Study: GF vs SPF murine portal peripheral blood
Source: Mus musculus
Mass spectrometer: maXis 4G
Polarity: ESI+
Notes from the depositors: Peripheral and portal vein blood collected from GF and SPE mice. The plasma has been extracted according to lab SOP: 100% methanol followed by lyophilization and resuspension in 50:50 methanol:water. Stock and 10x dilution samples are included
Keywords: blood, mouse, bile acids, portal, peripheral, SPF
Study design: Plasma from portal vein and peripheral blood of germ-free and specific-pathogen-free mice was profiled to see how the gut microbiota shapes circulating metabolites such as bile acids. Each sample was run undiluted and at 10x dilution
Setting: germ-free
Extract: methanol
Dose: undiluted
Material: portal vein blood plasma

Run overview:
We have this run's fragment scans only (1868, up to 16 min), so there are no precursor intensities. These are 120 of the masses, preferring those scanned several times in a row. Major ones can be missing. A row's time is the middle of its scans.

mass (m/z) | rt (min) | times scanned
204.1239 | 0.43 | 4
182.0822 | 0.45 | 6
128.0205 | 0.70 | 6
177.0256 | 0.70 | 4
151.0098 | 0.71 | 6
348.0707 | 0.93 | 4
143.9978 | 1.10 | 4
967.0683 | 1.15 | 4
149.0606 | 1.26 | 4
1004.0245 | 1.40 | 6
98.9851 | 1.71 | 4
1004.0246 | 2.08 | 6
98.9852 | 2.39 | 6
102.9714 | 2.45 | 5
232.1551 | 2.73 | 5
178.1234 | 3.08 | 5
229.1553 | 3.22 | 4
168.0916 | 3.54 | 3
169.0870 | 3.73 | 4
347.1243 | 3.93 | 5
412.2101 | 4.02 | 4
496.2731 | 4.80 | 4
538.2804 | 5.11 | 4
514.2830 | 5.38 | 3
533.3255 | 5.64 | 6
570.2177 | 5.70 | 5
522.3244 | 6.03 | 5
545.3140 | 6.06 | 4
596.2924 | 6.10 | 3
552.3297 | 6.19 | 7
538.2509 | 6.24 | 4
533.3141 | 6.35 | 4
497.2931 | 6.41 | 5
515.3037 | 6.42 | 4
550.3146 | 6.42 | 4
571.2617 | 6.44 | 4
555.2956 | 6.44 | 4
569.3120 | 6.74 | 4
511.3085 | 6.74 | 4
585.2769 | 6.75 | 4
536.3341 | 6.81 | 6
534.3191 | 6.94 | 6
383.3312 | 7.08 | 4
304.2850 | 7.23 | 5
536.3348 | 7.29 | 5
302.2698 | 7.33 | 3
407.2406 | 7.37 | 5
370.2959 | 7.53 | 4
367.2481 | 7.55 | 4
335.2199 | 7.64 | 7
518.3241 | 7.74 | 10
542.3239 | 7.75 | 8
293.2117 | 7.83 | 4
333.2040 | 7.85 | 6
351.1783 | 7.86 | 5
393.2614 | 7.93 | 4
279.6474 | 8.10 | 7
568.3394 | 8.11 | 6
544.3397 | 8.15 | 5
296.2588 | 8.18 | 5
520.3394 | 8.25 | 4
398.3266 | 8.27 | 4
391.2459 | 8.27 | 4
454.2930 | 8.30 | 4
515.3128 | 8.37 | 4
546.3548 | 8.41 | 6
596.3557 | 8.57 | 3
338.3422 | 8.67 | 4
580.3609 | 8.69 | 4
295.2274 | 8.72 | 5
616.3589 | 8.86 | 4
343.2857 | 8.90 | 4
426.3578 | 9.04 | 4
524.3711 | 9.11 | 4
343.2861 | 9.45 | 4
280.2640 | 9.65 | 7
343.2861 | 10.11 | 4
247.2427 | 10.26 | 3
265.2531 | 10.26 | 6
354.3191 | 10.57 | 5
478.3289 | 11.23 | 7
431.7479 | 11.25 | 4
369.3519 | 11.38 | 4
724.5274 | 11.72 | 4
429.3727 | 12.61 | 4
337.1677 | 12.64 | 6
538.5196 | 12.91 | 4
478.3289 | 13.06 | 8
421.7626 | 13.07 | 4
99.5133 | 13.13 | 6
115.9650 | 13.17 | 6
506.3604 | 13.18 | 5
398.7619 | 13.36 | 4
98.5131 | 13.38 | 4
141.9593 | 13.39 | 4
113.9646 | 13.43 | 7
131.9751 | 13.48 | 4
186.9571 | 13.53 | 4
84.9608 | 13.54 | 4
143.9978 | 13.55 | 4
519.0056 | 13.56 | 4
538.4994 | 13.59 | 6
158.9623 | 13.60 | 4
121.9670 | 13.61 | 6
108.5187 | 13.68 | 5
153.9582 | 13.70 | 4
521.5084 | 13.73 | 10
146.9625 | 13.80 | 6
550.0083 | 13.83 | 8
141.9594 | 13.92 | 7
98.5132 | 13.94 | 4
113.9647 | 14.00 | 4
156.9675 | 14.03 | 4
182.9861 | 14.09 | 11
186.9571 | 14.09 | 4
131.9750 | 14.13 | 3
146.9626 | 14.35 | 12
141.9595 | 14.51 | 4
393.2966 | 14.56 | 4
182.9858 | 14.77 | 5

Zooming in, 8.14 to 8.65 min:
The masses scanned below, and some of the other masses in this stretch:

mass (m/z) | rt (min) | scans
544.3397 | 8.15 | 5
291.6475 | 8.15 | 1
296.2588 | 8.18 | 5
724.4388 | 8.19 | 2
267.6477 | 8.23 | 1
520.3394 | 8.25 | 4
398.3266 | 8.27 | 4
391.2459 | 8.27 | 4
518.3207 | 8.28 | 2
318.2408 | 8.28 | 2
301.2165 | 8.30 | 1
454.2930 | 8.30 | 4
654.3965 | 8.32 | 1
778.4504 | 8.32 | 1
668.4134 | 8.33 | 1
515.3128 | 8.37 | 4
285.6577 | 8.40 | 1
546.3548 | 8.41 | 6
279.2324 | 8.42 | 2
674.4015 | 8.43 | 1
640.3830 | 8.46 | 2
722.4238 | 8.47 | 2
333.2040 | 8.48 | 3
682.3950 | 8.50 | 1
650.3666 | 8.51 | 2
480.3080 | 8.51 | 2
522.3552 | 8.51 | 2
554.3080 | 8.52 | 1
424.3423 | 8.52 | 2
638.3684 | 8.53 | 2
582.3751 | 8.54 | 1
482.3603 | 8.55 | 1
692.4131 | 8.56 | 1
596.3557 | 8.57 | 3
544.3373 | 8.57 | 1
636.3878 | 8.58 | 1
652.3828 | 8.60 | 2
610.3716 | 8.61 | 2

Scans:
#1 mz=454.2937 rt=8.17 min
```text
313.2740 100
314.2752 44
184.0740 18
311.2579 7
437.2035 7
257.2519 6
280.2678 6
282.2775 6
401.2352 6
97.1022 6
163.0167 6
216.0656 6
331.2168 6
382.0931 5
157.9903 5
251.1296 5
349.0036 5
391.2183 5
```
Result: Peaks explained: 184.0740 C5H15NO4P+, 97.1022 C7H13+. Ion formula probably C21H45NO7P+.

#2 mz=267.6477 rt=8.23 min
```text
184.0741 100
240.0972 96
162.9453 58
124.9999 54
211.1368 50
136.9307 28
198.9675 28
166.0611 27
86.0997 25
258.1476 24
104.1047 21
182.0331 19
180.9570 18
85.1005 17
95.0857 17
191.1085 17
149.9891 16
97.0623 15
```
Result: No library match. No confident formula.

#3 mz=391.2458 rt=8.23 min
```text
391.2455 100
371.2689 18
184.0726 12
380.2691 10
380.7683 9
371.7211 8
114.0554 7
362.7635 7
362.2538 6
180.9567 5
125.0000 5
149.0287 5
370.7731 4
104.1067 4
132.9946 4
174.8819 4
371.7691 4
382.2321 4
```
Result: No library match. No confident formula. Small ions: 114.0554 C5H8NO2+.

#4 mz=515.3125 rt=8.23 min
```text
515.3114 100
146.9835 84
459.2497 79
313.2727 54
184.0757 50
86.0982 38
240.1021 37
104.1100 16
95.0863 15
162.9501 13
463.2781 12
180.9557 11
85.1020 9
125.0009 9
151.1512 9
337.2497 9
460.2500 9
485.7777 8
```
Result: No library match. No confident formula. Small ions: 95.0863 C7H11+, 85.1020 C6H13+.

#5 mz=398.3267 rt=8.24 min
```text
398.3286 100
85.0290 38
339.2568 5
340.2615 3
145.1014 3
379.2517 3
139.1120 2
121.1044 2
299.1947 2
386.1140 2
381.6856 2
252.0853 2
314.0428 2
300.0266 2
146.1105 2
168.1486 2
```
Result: Ion formula probably C23H44NO4+.

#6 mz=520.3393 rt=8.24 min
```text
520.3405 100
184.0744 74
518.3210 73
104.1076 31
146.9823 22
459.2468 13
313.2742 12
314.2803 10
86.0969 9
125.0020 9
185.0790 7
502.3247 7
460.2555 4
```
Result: Fragment formulas: 313.2742 C19H37O3+, 184.0744 C5H15NO4P+, 104.1076 C5H14NO+. C26H51NO7P+; most likely C26H50NO7P as [M+H]+. No structure assigned.

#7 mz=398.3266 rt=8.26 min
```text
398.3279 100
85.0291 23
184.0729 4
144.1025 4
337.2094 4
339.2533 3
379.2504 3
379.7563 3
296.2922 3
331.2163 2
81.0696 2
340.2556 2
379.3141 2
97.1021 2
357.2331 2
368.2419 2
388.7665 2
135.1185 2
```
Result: [M+H]+ of CAR 16:1, C23H43NO4 (rule-based lipid annotation). Double-bond position and branching are not determined.

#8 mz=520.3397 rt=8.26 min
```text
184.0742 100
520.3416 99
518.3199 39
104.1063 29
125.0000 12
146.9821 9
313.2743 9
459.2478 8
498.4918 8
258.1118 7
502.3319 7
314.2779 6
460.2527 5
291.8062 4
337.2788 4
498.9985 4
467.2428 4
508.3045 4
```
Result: Likely the lipid LPC 18:2 (C26H50NO7P, [M+H]+).

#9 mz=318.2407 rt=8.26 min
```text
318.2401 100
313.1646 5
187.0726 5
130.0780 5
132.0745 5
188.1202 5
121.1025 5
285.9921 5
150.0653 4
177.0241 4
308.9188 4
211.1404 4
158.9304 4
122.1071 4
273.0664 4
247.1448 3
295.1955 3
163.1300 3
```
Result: Ion formula probably C18H33NNaO2+. This ion alone may not settle the call.

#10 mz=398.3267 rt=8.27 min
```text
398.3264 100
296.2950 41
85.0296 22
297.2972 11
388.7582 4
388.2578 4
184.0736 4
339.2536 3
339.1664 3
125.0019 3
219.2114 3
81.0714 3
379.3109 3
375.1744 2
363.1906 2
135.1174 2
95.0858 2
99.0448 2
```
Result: Ion formula probably C23H44NO4+.

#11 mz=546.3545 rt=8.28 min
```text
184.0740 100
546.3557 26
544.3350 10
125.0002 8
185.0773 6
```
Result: A weak lead: LPC 20:3, C28H52NO7P, [M+H]+. A better scan would help confirm this.

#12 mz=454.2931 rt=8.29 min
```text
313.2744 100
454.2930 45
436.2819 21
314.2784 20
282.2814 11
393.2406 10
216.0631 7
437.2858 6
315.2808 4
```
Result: LPE 16:0, C21H44NO7P, [M+H]+; lysophosphatidylethanolamine by its class-specific fragments.

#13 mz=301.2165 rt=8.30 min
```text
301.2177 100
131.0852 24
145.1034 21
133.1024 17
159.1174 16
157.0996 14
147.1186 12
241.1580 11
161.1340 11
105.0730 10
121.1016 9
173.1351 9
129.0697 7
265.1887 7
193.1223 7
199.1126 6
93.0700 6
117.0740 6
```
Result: Ion formula C20H29O2+; adduct and structure open.

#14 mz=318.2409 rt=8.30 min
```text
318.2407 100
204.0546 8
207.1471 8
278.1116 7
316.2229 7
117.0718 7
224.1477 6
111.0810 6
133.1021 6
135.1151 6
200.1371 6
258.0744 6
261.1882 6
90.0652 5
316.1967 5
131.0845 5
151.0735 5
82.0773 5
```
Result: Ion formula probably C18H33NNaO2+. This ion alone may not settle the call.

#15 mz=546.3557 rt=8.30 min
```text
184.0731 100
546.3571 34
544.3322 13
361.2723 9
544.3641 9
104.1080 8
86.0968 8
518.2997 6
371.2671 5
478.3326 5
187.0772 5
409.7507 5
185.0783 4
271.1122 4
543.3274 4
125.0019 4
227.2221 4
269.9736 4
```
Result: Assigned product ions: 478.3326 C24H49NO6P+, 184.0731 C5H15NO4P+, 104.1080 C5H14NO+, 86.0968 C5H12N+. Level 3: LPC 20:3 | C28H52NO7P | [M+H]+. Double-bond position and branching are not determined.

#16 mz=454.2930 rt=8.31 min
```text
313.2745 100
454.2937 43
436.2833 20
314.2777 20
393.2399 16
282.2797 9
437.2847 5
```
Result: Level 3: LPE 16:0 | C21H44NO7P | [M+H]+.

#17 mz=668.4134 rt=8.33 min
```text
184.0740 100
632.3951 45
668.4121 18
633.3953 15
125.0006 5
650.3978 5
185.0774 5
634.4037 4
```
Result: A weak lead: PC 24:1;O3, C32H62NO11P, [M+H]+.

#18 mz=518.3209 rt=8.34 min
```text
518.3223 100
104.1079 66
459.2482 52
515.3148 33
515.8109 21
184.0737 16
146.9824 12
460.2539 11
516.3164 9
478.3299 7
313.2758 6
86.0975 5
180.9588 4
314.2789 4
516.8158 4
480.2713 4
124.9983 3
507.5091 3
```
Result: Assigned product ions: 313.2758 C19H37O3+, 146.9824 C2H5NaO4P+, 104.1079 C5H14NO+, 86.0975 C5H12N+. A weak lead: LPC 16:0, C24H50NO7P, [M+Na]+.

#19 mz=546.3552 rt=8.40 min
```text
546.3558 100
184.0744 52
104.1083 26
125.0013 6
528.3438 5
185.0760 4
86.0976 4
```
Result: Fragments are those of a lysophosphatidylcholine. Mass fits LPC 20:3, C28H52NO7P, as [M+H]+.

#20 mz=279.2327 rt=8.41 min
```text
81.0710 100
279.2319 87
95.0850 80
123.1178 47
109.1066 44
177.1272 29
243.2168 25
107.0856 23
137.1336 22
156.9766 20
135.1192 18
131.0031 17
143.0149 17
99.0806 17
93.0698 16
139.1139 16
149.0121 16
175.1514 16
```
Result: Ion formula probably C18H31O2+. A better scan would help confirm this.

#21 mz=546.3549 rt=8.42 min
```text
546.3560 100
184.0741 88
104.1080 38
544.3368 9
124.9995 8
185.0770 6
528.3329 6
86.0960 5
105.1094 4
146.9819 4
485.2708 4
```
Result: A weak lead: LPC 20:3, C28H52NO7P, [M+H]+. A better scan would help confirm this.

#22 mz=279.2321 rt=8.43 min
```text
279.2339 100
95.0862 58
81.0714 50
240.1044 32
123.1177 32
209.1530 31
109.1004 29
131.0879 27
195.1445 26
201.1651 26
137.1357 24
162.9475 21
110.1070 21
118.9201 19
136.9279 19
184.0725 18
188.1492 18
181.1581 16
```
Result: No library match. No confident formula. Small ions: 123.1177 C9H15+, 95.0862 C7H11+.

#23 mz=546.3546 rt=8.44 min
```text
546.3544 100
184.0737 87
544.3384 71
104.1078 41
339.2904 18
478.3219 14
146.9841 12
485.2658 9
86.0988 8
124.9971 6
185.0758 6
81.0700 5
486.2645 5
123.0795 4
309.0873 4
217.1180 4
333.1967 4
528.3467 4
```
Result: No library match. No confident formula. Small ions: 104.1078 C5H14NO+, 81.0700 C6H9+.

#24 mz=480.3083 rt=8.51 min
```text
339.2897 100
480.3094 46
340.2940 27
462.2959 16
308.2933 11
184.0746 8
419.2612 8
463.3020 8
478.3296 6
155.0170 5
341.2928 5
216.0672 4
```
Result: Ion formula C23H47NO7P+; adduct and structure open. A better scan would help confirm this.

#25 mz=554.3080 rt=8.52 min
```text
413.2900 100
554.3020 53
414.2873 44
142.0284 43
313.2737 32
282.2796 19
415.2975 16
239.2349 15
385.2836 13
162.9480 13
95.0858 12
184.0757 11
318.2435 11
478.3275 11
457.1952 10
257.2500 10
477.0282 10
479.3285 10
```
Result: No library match. No confident formula. Losses from the precursor: C2H8NO4P to 413.2900. Small ions: 95.0858 C7H11+.

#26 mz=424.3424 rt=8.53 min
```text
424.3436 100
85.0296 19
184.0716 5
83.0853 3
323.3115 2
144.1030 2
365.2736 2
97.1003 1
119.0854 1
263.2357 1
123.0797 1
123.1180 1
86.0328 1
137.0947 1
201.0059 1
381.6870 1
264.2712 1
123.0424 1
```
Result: Ion formula probably C25H46NO4+.

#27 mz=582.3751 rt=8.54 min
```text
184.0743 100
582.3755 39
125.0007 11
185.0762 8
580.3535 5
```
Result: C28H57NO9P+; most likely C28H56NO9P as [M+H]+. No structure assigned.

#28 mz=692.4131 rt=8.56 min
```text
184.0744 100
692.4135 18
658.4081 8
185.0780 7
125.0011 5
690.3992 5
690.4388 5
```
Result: Assigned ions: 184.0744 C5H15NO4P+, 125.0011 C2H6O4P+. C34H63NO11P+; most likely C34H62NO11P as [M+H]+. No structure assigned.

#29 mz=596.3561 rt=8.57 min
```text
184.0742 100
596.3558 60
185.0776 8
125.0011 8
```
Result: Fragment formulas: 184.0742 C5H15NO4P+, 125.0011 C2H6O4P+. Likely the lipid PC 20:1;O2 (C28H54NO10P, [M+H]+).

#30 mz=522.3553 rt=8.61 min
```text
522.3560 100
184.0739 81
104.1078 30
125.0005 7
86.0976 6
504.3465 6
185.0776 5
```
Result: lysophosphatidylcholine; LPC 18:1; C26H52NO7P; [M+H]+.

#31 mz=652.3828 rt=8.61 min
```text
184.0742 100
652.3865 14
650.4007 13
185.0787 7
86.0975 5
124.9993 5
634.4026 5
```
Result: A weak lead: PS 25:1;O, C31H58NO11P, [M+H]+. The call may need more than this one scan.

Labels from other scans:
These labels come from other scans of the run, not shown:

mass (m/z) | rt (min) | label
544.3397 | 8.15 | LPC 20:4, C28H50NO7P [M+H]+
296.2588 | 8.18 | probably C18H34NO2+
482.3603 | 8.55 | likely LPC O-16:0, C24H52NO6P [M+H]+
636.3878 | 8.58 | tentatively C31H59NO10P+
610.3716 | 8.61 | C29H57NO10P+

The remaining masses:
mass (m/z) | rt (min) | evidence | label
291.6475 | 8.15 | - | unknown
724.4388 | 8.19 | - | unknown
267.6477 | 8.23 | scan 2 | unknown
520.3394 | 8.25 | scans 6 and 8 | likely LPC 18:2, C26H50NO7P [M+H]+
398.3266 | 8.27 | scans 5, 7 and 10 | CAR 16:1, C23H43NO4 [M+H]+
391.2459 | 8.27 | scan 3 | unknown
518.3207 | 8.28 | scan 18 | tentatively LPC 16:0, C24H50NO7P [M+Na]+
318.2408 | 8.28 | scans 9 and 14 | tentatively C18H33NNaO2+
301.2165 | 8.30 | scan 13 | probably C20H29O2+
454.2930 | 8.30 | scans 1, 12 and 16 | LPE 16:0, C21H44NO7P [M+H]+
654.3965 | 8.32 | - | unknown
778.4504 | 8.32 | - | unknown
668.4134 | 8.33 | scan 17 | tentatively PC 24:1;O3, C32H62NO11P [M+H]+
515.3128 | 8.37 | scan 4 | unknown
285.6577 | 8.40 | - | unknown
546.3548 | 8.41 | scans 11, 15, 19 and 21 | LPC 20:3, C28H52NO7P [M+H]+
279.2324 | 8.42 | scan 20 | tentatively C18H31O2+
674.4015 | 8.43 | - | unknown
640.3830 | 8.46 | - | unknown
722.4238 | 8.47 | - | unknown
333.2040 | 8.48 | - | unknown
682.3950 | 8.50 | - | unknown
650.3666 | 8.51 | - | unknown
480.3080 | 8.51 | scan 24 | probably C23H47NO7P+
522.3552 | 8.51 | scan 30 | LPC 18:1, C26H52NO7P [M+H]+
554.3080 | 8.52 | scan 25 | unknown
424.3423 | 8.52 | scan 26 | tentatively C25H46NO4+
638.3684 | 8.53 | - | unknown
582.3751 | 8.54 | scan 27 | probably C28H56NO9P [M+H]+
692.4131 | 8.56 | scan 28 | probably C34H62NO11P [M+H]+
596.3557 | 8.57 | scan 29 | likely PC 20:1;O2, C28H54NO10P [M+H]+
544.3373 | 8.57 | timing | probably [M+Na]+ of the molecule that gives 522.3552 (LPC 18:1)
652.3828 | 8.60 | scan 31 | tentatively PS 25:1;O, C31H58NO11P [M+H]+

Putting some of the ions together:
- At 8.51 min, 2 masses probably come from one molecule, LPC 18:1 (C26H52NO7P): 522.3552 [M+H]+ and 544.3373 [M+Na]+.